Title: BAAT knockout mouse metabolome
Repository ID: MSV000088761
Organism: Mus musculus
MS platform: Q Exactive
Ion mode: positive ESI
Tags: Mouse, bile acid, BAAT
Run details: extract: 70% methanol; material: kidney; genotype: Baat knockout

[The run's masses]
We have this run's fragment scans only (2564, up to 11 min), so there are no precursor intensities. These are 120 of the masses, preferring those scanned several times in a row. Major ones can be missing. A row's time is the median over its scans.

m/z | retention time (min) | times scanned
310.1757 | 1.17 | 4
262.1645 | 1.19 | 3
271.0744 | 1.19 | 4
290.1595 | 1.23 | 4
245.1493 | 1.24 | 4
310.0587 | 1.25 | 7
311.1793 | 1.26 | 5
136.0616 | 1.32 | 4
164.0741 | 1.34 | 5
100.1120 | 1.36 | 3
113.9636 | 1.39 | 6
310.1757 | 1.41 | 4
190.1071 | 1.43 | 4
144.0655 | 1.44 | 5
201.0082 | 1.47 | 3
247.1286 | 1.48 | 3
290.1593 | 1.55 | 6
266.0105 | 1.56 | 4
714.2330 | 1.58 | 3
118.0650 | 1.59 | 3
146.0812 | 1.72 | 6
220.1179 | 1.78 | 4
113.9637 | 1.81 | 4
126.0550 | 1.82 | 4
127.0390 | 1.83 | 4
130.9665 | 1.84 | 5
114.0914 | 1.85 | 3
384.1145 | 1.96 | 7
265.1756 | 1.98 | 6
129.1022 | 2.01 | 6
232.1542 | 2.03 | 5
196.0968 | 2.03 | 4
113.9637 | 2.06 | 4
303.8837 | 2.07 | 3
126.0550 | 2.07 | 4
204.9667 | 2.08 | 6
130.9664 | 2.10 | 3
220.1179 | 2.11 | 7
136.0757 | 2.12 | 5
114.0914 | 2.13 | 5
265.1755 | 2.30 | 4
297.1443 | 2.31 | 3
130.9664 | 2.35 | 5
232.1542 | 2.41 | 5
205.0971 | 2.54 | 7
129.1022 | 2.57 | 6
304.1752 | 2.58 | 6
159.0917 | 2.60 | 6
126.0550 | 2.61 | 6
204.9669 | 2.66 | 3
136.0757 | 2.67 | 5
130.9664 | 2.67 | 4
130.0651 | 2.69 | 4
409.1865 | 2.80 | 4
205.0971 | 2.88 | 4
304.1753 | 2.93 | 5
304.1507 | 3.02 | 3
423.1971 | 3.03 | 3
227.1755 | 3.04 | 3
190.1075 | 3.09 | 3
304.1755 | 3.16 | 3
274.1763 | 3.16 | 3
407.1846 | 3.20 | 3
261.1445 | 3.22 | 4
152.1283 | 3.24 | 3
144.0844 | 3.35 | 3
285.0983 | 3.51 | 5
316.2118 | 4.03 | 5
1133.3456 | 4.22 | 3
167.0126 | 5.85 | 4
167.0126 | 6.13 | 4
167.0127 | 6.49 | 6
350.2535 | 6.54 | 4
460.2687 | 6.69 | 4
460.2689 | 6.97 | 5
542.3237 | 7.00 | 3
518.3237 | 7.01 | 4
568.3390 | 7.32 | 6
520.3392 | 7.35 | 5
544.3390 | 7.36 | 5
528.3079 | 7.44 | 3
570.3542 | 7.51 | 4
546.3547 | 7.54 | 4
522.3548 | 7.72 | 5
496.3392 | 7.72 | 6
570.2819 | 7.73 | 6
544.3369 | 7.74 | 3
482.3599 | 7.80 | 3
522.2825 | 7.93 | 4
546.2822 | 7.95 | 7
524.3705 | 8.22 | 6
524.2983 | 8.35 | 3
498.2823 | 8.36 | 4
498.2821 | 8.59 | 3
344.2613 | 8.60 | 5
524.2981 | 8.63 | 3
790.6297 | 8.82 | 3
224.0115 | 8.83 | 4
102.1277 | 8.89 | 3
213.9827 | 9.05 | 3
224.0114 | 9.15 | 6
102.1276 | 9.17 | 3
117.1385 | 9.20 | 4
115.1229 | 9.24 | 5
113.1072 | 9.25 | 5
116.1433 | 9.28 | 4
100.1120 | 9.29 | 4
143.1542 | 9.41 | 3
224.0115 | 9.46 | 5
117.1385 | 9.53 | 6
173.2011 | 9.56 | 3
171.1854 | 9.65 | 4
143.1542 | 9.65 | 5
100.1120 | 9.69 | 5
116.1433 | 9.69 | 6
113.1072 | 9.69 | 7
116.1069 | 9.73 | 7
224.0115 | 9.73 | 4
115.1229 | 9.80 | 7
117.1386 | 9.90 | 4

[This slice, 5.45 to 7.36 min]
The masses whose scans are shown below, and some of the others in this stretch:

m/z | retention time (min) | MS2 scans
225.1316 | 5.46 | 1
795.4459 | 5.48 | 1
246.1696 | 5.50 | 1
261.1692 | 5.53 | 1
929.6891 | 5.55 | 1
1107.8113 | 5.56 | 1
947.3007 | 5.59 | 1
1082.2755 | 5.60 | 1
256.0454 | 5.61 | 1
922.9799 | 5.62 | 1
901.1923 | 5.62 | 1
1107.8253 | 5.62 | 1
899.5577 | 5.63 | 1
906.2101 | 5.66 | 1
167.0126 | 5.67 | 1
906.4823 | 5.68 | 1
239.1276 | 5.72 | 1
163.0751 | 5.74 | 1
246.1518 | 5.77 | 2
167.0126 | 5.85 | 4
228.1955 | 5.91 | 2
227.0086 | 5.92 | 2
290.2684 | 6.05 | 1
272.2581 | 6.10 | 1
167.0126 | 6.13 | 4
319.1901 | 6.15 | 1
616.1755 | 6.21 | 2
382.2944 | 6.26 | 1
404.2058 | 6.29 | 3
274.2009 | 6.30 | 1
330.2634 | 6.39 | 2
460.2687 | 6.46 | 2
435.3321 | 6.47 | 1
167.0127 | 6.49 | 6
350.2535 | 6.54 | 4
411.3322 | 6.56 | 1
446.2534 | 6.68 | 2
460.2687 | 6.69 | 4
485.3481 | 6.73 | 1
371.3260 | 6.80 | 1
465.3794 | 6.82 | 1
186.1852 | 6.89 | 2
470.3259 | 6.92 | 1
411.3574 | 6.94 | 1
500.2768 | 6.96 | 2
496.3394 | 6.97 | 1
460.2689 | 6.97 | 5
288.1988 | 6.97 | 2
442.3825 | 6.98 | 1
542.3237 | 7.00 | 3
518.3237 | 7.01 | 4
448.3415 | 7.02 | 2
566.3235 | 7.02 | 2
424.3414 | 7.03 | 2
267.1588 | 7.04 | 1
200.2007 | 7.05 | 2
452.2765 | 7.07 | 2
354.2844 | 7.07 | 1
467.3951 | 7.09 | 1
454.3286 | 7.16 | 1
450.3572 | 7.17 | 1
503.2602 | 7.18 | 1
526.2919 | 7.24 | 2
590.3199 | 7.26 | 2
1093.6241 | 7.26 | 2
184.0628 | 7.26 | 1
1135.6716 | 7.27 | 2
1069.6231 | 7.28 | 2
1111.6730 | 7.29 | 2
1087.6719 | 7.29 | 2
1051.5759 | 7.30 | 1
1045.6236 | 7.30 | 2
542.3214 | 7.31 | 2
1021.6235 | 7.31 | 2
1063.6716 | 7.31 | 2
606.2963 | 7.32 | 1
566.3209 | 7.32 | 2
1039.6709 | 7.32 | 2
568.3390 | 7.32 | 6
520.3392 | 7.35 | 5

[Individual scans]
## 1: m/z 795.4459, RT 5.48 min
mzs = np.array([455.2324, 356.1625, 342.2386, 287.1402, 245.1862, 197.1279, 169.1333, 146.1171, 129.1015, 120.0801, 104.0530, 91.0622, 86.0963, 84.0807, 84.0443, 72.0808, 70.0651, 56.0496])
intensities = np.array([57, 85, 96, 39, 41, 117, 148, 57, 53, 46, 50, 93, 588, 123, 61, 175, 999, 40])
Fragments with one fitting formula: 169.1333 C9H17N2O+, 146.1171 C7H16NO2+, 86.0963 C5H12N+, 84.0807 C5H10N+, 84.0443 C4H6NO+, 72.0808 C4H10N+, 70.0651 C4H8N+. Commonly read as 86.0963 (leucine or isoleucine immonium), 70.0651 (proline immonium), though other structures fit. No formula scored well. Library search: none.

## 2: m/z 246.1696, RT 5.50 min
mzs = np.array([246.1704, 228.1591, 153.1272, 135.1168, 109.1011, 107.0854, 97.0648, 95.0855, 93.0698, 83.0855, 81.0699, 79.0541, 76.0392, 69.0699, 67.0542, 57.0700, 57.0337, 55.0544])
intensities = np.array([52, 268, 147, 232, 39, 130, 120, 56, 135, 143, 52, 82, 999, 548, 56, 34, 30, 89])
[M+H]+, C12H23NO4, C(NC(=O)CC(O)CCCCCCC)C(=O)O, 3-hydroxydecanoyl glycine [level 2].
Fragment ions:
- 55.0544: C4H7+
- 57.0337: C3H5O+
- 57.0700: C4H9+
- 67.0542: C5H7+
- 69.0699: C5H9+
- 76.0392: C2H6NO2+
- 79.0541: C6H7+
- 81.0699: C6H9+
- 83.0855: C6H11+
- 93.0698: C7H9+
- 95.0855: C7H11+
- 97.0648: C6H9O+
- 107.0854: C8H11+
- 109.1011: C8H13+
- 135.1168: C10H15+
- 153.1272: C10H17O+ (loss of C2H7NO3)
- 228.1591: C12H22NO3+ (loss of H2O)
- 246.1704: C12H24NO4+ precursor

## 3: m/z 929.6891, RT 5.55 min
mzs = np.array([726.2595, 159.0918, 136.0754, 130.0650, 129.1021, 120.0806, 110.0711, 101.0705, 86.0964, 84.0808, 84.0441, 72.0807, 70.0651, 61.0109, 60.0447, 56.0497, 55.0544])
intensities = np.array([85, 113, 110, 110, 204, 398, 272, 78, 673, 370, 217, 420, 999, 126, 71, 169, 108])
Fragments with one fitting formula: 159.0918 C10H11N2+, 136.0754 C8H10NO+, 130.0650 C9H8N+, 129.1021 C6H13N2O+, 120.0806 C8H10N+, 110.0711 C5H8N3+, 101.0705 C4H9N2O+, 86.0964 C5H12N+, 84.0808 C5H10N+, 84.0441 C4H6NO+, 72.0807 C4H10N+, 70.0651 C4H8N+, 60.0447 C2H6NO+, 56.0497 C3H6N+, 55.0544 C4H7+. Commonly read as 120.0806 (phenylalanine immonium), 110.0711 (histidine immonium), 86.0964 (leucine or isoleucine immonium), though other structures fit. No formula scored well. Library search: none.

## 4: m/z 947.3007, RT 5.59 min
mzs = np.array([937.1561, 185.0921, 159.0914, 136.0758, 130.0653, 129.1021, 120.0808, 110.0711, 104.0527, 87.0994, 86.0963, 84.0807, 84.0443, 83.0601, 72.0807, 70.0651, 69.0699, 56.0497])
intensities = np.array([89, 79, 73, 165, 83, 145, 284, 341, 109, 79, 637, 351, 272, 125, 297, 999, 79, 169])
Fragments with one fitting formula: 159.0914 C10H11N2+, 136.0758 C8H10NO+, 130.0653 C9H8N+, 129.1021 C6H13N2O+, 120.0808 C8H10N+, 110.0711 C5H8N3+, 86.0963 C5H12N+, 84.0807 C5H10N+, 84.0443 C4H6NO+, 83.0601 C4H7N2+, 72.0807 C4H10N+, 70.0651 C4H8N+, 69.0699 C5H9+, 56.0497 C3H6N+. Commonly read as 136.0758 (tyrosine immonium), 120.0808 (phenylalanine immonium), 110.0711 (histidine immonium), though other structures fit. No formula scored well. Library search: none.

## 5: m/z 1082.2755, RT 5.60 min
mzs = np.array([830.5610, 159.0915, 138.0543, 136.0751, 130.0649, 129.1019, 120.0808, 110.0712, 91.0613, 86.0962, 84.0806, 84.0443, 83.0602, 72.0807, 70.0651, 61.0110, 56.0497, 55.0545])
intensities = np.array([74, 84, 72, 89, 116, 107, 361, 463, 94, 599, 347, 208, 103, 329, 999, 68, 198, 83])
Fragments with one fitting formula: 159.0915 C10H11N2+, 130.0649 C9H8N+, 129.1019 C6H13N2O+, 120.0808 C8H10N+, 110.0712 C5H8N3+, 86.0962 C5H12N+, 84.0806 C5H10N+, 84.0443 C4H6NO+, 83.0602 C4H7N2+, 72.0807 C4H10N+, 70.0651 C4H8N+, 56.0497 C3H6N+, 55.0545 C4H7+. Commonly read as 120.0808 (phenylalanine immonium), 110.0712 (histidine immonium), 86.0962 (leucine or isoleucine immonium), though other structures fit. No formula scored well. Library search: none.

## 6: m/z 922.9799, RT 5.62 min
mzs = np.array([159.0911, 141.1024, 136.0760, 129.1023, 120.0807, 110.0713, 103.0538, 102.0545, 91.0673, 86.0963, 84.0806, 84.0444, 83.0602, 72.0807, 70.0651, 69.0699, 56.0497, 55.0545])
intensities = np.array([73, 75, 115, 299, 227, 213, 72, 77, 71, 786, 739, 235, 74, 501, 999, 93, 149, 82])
Fragments with one fitting formula: 159.0911 C10H11N2+, 141.1024 C7H13N2O+, 136.0760 C8H10NO+, 129.1023 C6H13N2O+, 120.0807 C8H10N+, 110.0713 C5H8N3+, 103.0538 C8H7+, 102.0545 C4H8NO2+, 86.0963 C5H12N+, 84.0806 C5H10N+, 84.0444 C4H6NO+, 83.0602 C4H7N2+, 72.0807 C4H10N+, 70.0651 C4H8N+, 69.0699 C5H9+, 56.0497 C3H6N+, 55.0545 C4H7+. Commonly read as 120.0807 (phenylalanine immonium), 110.0713 (histidine immonium), 86.0963 (leucine or isoleucine immonium), though other structures fit. No formula scored well. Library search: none.

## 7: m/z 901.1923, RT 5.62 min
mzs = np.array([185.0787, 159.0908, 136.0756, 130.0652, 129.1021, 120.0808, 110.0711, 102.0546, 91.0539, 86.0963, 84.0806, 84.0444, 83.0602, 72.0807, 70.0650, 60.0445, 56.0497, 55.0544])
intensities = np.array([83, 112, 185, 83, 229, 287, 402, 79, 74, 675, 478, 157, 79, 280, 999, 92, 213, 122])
Fragments with one fitting formula: 136.0756 C8H10NO+, 130.0652 C9H8N+, 129.1021 C6H13N2O+, 120.0808 C8H10N+, 110.0711 C5H8N3+, 102.0546 C4H8NO2+, 91.0539 C7H7+, 86.0963 C5H12N+, 84.0806 C5H10N+, 84.0444 C4H6NO+, 83.0602 C4H7N2+, 72.0807 C4H10N+, 70.0650 C4H8N+, 60.0445 C2H6NO+, 56.0497 C3H6N+, 55.0544 C4H7+. Commonly read as 136.0756 (tyrosine immonium), 120.0808 (phenylalanine immonium), 110.0711 (histidine immonium), though other structures fit. No formula scored well. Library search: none.

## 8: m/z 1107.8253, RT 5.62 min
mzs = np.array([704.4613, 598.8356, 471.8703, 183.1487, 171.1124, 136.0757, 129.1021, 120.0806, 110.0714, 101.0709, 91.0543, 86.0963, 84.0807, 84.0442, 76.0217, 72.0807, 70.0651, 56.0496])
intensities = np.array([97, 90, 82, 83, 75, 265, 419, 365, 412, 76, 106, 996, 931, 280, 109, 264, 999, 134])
Fragments with one fitting formula: 171.1124 C8H15N2O2+, 136.0757 C8H10NO+, 129.1021 C6H13N2O+, 120.0806 C8H10N+, 110.0714 C5H8N3+, 101.0709 C4H9N2O+, 91.0543 C7H7+, 86.0963 C5H12N+, 84.0807 C5H10N+, 84.0442 C4H6NO+, 72.0807 C4H10N+, 70.0651 C4H8N+, 56.0496 C3H6N+. Commonly read as 136.0757 (tyrosine immonium), 120.0806 (phenylalanine immonium), 110.0714 (histidine immonium), though other structures fit. No formula scored well. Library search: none.

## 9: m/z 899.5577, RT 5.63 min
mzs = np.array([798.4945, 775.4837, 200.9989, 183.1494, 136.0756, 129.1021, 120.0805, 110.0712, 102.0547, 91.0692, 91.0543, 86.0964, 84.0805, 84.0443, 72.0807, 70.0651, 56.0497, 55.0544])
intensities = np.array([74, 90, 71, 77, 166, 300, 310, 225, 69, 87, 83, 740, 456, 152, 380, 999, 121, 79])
Fragments with one fitting formula: 136.0756 C8H10NO+, 129.1021 C6H13N2O+, 120.0805 C8H10N+, 110.0712 C5H8N3+, 102.0547 C4H8NO2+, 91.0543 C7H7+, 86.0964 C5H12N+, 84.0805 C5H10N+, 84.0443 C4H6NO+, 72.0807 C4H10N+, 70.0651 C4H8N+, 56.0497 C3H6N+, 55.0544 C4H7+. Commonly read as 136.0756 (tyrosine immonium), 120.0805 (phenylalanine immonium), 110.0712 (histidine immonium), though other structures fit. No formula scored well. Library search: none.

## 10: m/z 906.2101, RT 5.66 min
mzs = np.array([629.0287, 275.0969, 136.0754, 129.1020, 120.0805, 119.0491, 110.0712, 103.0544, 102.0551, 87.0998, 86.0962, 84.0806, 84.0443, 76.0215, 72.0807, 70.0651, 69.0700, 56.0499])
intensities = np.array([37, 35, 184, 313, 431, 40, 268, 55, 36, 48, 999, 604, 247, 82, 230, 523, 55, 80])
Fragments with one fitting formula: 136.0754 C8H10NO+, 129.1020 C6H13N2O+, 120.0805 C8H10N+, 110.0712 C5H8N3+, 103.0544 C8H7+, 86.0962 C5H12N+, 84.0806 C5H10N+, 84.0443 C4H6NO+, 72.0807 C4H10N+, 70.0651 C4H8N+, 69.0700 C5H9+, 56.0499 C3H6N+. Commonly read as 136.0754 (tyrosine immonium), 120.0805 (phenylalanine immonium), 110.0712 (histidine immonium), though other structures fit. No formula scored well. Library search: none.

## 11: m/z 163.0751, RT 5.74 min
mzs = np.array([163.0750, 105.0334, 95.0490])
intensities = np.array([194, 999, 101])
The ion is C10H11O2+. May be an in-source fragment.
Fragment ions:
- 95.0490: C6H7O+ (loss of C4H4O)
- 105.0334: C7H5O+ (loss of C3H6O)
- 163.0750: C10H11O2+ precursor

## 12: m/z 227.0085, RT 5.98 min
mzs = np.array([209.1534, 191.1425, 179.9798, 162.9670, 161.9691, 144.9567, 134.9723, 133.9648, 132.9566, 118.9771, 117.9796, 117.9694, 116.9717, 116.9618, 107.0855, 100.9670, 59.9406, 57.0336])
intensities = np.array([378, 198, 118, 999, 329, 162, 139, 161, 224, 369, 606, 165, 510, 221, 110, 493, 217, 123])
Likely inorganic or metal-containing ion.

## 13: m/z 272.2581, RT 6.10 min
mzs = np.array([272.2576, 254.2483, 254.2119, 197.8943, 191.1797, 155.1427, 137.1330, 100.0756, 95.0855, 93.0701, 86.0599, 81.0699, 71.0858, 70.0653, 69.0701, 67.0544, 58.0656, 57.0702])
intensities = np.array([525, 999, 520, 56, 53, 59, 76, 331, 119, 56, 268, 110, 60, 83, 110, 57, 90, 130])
The ion is C16H34NO2+.
Fragment ions:
- 57.0702: C4H9+
- 58.0656: C3H8N+
- 67.0544: C5H7+
- 69.0701: C5H9+
- 70.0653: C4H8N+
- 71.0858: C5H11+
- 81.0699: C6H9+
- 86.0599: C4H8NO+
- 93.0701: C7H9+
- 95.0855: C7H11+
- 100.0756: C5H10NO+
- 137.1330: C10H17+
- 155.1427: C10H19O+
- 191.1797: C14H23+
- 254.2483: C16H32NO+ (loss of H2O)
- 272.2576: C16H34NO2+ precursor

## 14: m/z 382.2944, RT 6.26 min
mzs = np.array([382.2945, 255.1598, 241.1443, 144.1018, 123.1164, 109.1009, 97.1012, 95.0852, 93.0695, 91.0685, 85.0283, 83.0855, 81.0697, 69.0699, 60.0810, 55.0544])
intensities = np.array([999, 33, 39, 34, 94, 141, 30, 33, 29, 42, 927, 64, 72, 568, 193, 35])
The ion is C22H40NO4+.
Fragment ions:
- 60.0810: C3H10N+
- 69.0699: C5H9+
- 81.0697: C6H9+
- 83.0855: C6H11+
- 85.0283: C4H5O2+
- 109.1009: C8H13+
- 123.1164: C9H15+
- 382.2945: C22H40NO4+ precursor

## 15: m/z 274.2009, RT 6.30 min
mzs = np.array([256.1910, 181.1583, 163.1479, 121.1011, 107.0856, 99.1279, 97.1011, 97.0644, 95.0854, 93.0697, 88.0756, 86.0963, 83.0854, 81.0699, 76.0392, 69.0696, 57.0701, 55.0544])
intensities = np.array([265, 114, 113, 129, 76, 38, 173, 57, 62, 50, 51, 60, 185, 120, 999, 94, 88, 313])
C14H27NO4, seen as [M+H]+. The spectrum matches 3-hydroxylauroyl glycine, CCCCCCCCCC(O)CC(=O)NCC(=O)O (MSI level 2). Chain isomers are possible.
Fragment ions:
- 55.0544: C4H7+
- 57.0701: C4H9+
- 69.0696: C5H9+
- 76.0392: C2H6NO2+
- 81.0699: C6H9+
- 83.0854: C6H11+
- 88.0756: C4H10NO+
- 93.0697: C7H9+
- 95.0854: C7H11+
- 97.0644: C6H9O+
- 97.1011: C7H13+
- 107.0856: C8H11+
- 121.1011: C9H13+
- 163.1479: C12H19+
- 181.1583: C12H21O+ (loss of C2H7NO3)
- 256.1910: C14H26NO3+ (loss of H2O)

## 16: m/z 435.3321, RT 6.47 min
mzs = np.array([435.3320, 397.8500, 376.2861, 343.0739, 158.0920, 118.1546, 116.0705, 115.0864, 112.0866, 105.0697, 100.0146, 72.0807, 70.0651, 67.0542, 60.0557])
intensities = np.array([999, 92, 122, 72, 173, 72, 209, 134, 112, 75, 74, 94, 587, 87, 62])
C24H43N4O3+; most likely C24H42N4O3 as [M+H]+. No structure assigned. Likely class: Carboxylic acids and derivatives.
Fragment ions:
- 67.0542: C5H7+
- 70.0651: C4H8N+
- 72.0807: C4H10N+
- 105.0697: C8H9+
- 112.0866: C5H10N3+
- 115.0864: C5H11N2O+
- 116.0705: C5H10NO2+
- 158.0920: C6H12N3O2+
- 435.3320: C24H43N4O3+ precursor

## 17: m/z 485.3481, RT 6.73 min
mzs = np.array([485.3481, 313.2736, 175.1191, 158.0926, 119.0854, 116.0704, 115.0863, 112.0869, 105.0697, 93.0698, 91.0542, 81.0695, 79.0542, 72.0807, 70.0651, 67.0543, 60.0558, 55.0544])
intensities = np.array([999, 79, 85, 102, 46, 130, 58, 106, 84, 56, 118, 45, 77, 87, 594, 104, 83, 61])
C28H44N4O3, [M+H]+: FA 22:6 amide of arginine or an isomer (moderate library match). Compound class: N-acyl amide.
Fragment ions:
- 55.0544: C4H7+
- 67.0543: C5H7+
- 70.0651: C4H8N+
- 72.0807: C4H10N+
- 79.0542: C6H7+
- 81.0695: C6H9+
- 91.0542: C7H7+
- 93.0698: C7H9+
- 105.0697: C8H9+
- 112.0869: C5H10N3+
- 115.0863: C5H11N2O+
- 116.0704: C5H10NO2+
- 119.0854: C9H11+
- 158.0926: C6H12N3O2+
- 175.1191: C6H15N4O2+
- 485.3481: C28H45N4O3+ precursor

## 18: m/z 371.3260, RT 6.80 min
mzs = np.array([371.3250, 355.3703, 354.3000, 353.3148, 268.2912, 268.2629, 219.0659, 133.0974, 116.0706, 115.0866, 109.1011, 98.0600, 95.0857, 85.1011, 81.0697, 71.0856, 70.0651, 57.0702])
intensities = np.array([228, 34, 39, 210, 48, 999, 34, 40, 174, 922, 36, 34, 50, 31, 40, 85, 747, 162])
The ion is C21H43N2O3+. Likely class: Carboxylic acids and derivatives.
Fragment ions:
- 57.0702: C4H9+
- 70.0651: C4H8N+
- 71.0856: C5H11+
- 81.0697: C6H9+
- 95.0857: C7H11+
- 115.0866: C5H11N2O+
- 116.0706: C5H10NO2+
- 133.0974: C5H13N2O2+
- 268.2629: C17H34NO+
- 353.3148: C21H41N2O2+ (loss of H2O)
- 371.3250: C21H43N2O3+ precursor

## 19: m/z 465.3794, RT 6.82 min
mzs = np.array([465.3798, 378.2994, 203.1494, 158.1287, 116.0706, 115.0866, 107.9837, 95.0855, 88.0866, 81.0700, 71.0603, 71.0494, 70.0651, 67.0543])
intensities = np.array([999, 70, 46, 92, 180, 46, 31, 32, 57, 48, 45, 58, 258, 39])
C26H49N4O3+; most likely C26H48N4O3 as [M+H]+. No structure assigned. Likely class: Carboxylic acids and derivatives.
Fragment ions:
- 67.0543: C5H7+
- 70.0651: C4H8N+
- 71.0494: C4H7O+
- 71.0603: C3H7N2+
- 81.0700: C6H9+
- 88.0866: C3H10N3+
- 95.0855: C7H11+
- 115.0866: C5H11N2O+
- 116.0706: C5H10NO2+
- 158.1287: C7H16N3O+
- 203.1494: C8H19N4O2+
- 378.2994: C23H40NO3+ (loss of C3H9N3)
- 465.3798: C26H49N4O3+ precursor

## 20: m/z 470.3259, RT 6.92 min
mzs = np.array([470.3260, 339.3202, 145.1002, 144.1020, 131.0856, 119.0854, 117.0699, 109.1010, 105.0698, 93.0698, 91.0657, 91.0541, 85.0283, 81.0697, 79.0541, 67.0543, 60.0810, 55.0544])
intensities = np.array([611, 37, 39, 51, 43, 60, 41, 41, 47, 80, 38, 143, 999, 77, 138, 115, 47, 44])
The ion is C29H44NO4+. Likely class: Fatty Acyls.
Fragment ions:
- 55.0544: C4H7+
- 60.0810: C3H10N+
- 67.0543: C5H7+
- 79.0541: C6H7+
- 81.0697: C6H9+
- 85.0283: C4H5O2+
- 91.0541: C7H7+
- 93.0698: C7H9+
- 105.0698: C8H9+
- 109.1010: C8H13+
- 117.0699: C9H9+
- 119.0854: C9H11+
- 131.0856: C10H11+
- 144.1020: C7H14NO2+
- 470.3260: C29H44NO4+ precursor

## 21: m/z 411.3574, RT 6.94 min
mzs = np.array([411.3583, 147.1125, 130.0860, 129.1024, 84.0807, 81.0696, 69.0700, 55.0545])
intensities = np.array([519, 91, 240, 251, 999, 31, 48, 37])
C24H47N2O3+; most likely C24H46N2O3 as [M+H]+. No structure assigned. Likely class: Carboxylic acids and derivatives.
Fragment ions:
- 69.0700: C5H9+
- 84.0807: C5H10N+
- 129.1024: C6H13N2O+
- 130.0860: C6H12NO2+
- 147.1125: C6H15N2O2+
- 411.3583: C24H47N2O3+ precursor

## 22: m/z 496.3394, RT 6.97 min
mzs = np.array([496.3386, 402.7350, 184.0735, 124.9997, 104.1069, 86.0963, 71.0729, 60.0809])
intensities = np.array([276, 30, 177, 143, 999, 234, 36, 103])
Lipid LPC 16:0 (C24H51NO7P, [M]+), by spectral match. Class: lysophosphatidylcholine.
Fragment ions:
- 60.0809: C3H10N+
- 86.0963: C5H12N+
- 104.1069: C5H14NO+
- 124.9997: C2H6O4P+
- 184.0735: C5H15NO4P+
- 496.3386: C24H51NO7P+ precursor

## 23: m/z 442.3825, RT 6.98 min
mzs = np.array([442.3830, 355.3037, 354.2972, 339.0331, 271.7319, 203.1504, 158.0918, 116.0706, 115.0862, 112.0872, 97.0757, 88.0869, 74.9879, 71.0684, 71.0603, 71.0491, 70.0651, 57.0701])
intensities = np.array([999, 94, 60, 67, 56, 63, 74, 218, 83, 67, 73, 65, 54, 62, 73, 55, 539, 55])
Fragments with one fitting formula: 158.0918 C6H12N3O2+, 116.0706 C5H10NO2+, 115.0862 C5H11N2O+, 112.0872 C5H10N3+, 97.0757 C5H9N2+, 88.0869 C3H10N3+, 71.0603 C3H7N2+, 71.0491 C4H7O+, 70.0651 C4H8N+, 57.0701 C4H9+. Commonly read as 70.0651 (proline immonium), though other structures fit. No formula scored well. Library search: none.

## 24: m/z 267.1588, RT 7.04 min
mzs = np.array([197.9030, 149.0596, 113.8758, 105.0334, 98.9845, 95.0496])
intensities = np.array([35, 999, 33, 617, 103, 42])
[M+H]+ of C15H22O4; best candidate, uncertain: 2-(2-butoxyethoxy)ethyl benzoate, CCCCOCCOCCOC(=O)c1ccccc1. Likely class: Benzene and substituted derivatives.
Fragment ions:
- 95.0496: C6H7O+
- 105.0334: C7H5O+
- 149.0596: C9H9O2+
Possible structures for C15H22O4 [M+H]+ (probability):
- 2-(2-butoxyethoxy)ethyl benzoate, CCCCOCCOCCOC(=O)c1ccccc1, p=0.69
- something else, p=0.31

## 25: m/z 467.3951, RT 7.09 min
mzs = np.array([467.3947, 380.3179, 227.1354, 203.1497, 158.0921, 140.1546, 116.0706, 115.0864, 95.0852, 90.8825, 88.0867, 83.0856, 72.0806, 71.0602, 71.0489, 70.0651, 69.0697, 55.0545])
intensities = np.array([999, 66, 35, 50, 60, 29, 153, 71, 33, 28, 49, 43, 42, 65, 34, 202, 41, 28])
C26H51N4O3+; most likely C26H50N4O3 as [M+H]+. No structure assigned. Likely class: Carboxylic acids and derivatives.
Fragment ions:
- 55.0545: C4H7+
- 69.0697: C5H9+
- 70.0651: C4H8N+
- 71.0489: C4H7O+
- 71.0602: C3H7N2+
- 72.0806: C4H10N+
- 83.0856: C6H11+
- 88.0867: C3H10N3+
- 95.0852: C7H11+
- 115.0864: C5H11N2O+
- 116.0706: C5H10NO2+
- 158.0921: C6H12N3O2+
- 203.1497: C8H19N4O2+
- 380.3179: C26H40N2+•
- 467.3947: C26H51N4O3+ precursor

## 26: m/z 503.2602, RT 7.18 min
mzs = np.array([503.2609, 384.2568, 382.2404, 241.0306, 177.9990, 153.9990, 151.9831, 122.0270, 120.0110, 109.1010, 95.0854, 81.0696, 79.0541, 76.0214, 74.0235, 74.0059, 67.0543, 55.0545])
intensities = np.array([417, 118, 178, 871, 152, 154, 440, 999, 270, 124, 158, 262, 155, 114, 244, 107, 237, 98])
C24H43N2O5S2+; most likely C24H42N2O5S2 as [M+H]+. No structure assigned. Likely class: Carboxylic acids and derivatives.
Fragment ions:
- 55.0545: C4H7+
- 67.0543: C5H7+
- 74.0059: C2H4NS+
- 74.0235: C2H4NO2+
- 76.0214: C2H6NS+
- 79.0541: C6H7+
- 81.0696: C6H9+
- 95.0854: C7H11+
- 109.1010: C8H13+
- 120.0110: C3H6NO2S+
- 122.0270: C3H8NO2S+
- 151.9831: C3H6NO2S2+
- 153.9990: C3H8NO2S2+
- 177.9990: C5H8NO2S2+
- 382.2404: C21H36NO3S+
- 384.2568: C21H38NO3S+
- 503.2609: C24H43N2O5S2+ precursor

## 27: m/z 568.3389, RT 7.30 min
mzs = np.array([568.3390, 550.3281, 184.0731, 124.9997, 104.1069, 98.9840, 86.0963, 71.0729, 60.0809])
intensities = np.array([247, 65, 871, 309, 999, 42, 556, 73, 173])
LPC 22:6, C30H50NO7P, [M+H]+; lysophosphatidylcholine by its class-specific fragments. The chain is known only by its carbons and double bonds.
Fragment ions:
- 60.0809: C3H10N+
- 86.0963: C5H12N+
- 98.9840: H4O4P+
- 104.1069: C5H14NO+
- 124.9997: C2H6O4P+
- 184.0731: C5H15NO4P+
- 550.3281: C30H49NO6P+ (loss of H2O)
- 568.3390: C30H51NO7P+ precursor

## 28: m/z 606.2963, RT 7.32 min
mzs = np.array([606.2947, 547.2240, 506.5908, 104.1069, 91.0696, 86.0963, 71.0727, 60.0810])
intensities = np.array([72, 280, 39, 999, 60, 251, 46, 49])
Elutes with scan 27, and together they fit one molecule, C30H50NO7P, as [M+H]+ there and [M+K]+ here. A weak lead: LPC 22:6, C30H50NO7P, [M+K]+. This ion alone may not settle the call.
Fragment ions:
- 60.0810: C3H10N+
- 86.0963: C5H12N+
- 104.1069: C5H14NO+
- 606.2947: C30H50KNO7P+ precursor

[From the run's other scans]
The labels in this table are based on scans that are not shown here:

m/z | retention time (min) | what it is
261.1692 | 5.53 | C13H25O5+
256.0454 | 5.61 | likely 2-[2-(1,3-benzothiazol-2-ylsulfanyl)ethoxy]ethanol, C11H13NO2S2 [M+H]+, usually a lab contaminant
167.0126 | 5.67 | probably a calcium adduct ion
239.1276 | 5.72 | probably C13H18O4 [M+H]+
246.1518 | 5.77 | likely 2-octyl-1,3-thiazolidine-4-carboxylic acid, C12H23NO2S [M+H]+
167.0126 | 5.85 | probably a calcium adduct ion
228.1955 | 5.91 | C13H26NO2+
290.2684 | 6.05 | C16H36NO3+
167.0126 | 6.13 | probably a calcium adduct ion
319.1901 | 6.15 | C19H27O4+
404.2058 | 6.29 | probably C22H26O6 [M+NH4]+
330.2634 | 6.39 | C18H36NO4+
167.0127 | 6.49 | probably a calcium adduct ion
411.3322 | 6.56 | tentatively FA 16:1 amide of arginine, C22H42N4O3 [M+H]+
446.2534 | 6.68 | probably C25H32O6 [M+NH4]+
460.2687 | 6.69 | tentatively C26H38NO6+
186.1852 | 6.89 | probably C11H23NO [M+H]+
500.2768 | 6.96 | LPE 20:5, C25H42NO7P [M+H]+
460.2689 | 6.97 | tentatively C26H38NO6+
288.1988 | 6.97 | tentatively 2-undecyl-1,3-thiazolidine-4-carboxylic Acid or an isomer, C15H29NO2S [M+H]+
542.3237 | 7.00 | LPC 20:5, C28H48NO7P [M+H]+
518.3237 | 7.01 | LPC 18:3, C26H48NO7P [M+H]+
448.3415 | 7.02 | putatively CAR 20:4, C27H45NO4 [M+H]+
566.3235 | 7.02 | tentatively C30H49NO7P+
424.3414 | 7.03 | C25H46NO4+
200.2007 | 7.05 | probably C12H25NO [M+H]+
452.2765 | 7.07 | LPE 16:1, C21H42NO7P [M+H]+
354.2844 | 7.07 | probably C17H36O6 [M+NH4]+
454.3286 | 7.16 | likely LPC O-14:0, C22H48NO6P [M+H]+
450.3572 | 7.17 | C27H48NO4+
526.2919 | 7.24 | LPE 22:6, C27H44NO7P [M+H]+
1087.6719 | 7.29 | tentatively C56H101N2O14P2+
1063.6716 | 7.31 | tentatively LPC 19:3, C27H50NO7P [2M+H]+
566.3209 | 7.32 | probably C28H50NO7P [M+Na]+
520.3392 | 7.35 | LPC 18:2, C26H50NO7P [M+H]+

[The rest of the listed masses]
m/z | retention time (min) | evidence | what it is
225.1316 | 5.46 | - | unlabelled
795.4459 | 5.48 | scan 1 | unlabelled
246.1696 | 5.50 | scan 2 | putatively 3-hydroxydecanoyl glycine, C12H23NO4 [M+H]+
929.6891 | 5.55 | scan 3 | unlabelled
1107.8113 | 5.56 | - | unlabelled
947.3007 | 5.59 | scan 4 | unlabelled
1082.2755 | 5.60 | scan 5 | unlabelled
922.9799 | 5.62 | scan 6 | unlabelled
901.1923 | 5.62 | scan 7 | unlabelled
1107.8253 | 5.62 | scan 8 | unlabelled
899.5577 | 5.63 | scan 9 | unlabelled
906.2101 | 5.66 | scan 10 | unlabelled
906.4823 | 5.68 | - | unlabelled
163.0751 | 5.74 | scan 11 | C10H11O2+
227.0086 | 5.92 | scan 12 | probably an inorganic or metal-containing ion
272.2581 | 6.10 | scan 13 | C16H34NO2+
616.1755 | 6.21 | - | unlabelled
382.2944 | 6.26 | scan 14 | C22H40NO4+
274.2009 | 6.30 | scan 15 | putatively 3-hydroxylauroyl glycine or an isomer, C14H27NO4 [M+H]+
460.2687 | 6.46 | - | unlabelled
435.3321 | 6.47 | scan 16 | probably C24H42N4O3 [M+H]+
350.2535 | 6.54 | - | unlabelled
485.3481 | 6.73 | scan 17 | tentatively FA 22:6 amide of arginine or an isomer, C28H44N4O3 [M+H]+
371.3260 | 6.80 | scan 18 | C21H43N2O3+
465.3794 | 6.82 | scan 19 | probably C26H48N4O3 [M+H]+
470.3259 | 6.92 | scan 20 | C29H44NO4+
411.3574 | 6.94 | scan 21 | probably C24H46N2O3 [M+H]+
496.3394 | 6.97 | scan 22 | putatively LPC 16:0, C24H51NO7P [M]+
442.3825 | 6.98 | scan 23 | unlabelled
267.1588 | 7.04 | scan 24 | tentatively 2-(2-butoxyethoxy)ethyl benzoate, C15H22O4 [M+H]+, usually a lab contaminant
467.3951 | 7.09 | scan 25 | probably C26H50N4O3 [M+H]+
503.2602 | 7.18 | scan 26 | probably C24H42N2O5S2 [M+H]+
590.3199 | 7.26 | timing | probably [M+Na]+ of the molecule that gives 568.3390 (LPC 22:6)
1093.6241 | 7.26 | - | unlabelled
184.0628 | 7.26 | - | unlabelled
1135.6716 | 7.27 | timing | probably [2M+H]+ of the molecule that gives 568.3390 (LPC 22:6)
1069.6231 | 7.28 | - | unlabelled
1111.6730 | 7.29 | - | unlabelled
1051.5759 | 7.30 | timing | probably [2M+H]+ of the molecule that gives 526.2919 (LPE 22:6)
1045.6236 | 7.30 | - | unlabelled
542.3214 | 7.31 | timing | probably [M+Na]+ of the molecule that gives 520.3392 (LPC 18:2)
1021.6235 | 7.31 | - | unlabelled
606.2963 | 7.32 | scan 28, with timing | probably [M+K]+ of the molecule that gives 568.3390 (LPC 22:6)
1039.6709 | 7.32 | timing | probably [2M+H]+ of the molecule that gives 520.3392 (LPC 18:2)
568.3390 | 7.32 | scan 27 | LPC 22:6, C30H50NO7P [M+H]+

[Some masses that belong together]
- At 7.24 min, 2 masses probably come from one molecule, LPE 22:6 (C27H44NO7P): 526.2919 [M+H]+ and 1051.5759 [2M+H]+.
- At 7.32 min, 4 masses probably come from one molecule, LPC 22:6 (C30H50NO7P): 568.3390 [M+H]+, 590.3199 [M+Na]+, 606.2963 [M+K]+ and 1135.6716 [2M+H]+.
- At 7.35 min, 3 masses probably come from one molecule, LPC 18:2 (C26H50NO7P): 520.3392 [M+H]+, 542.3214 [M+Na]+ and 1039.6709 [2M+H]+.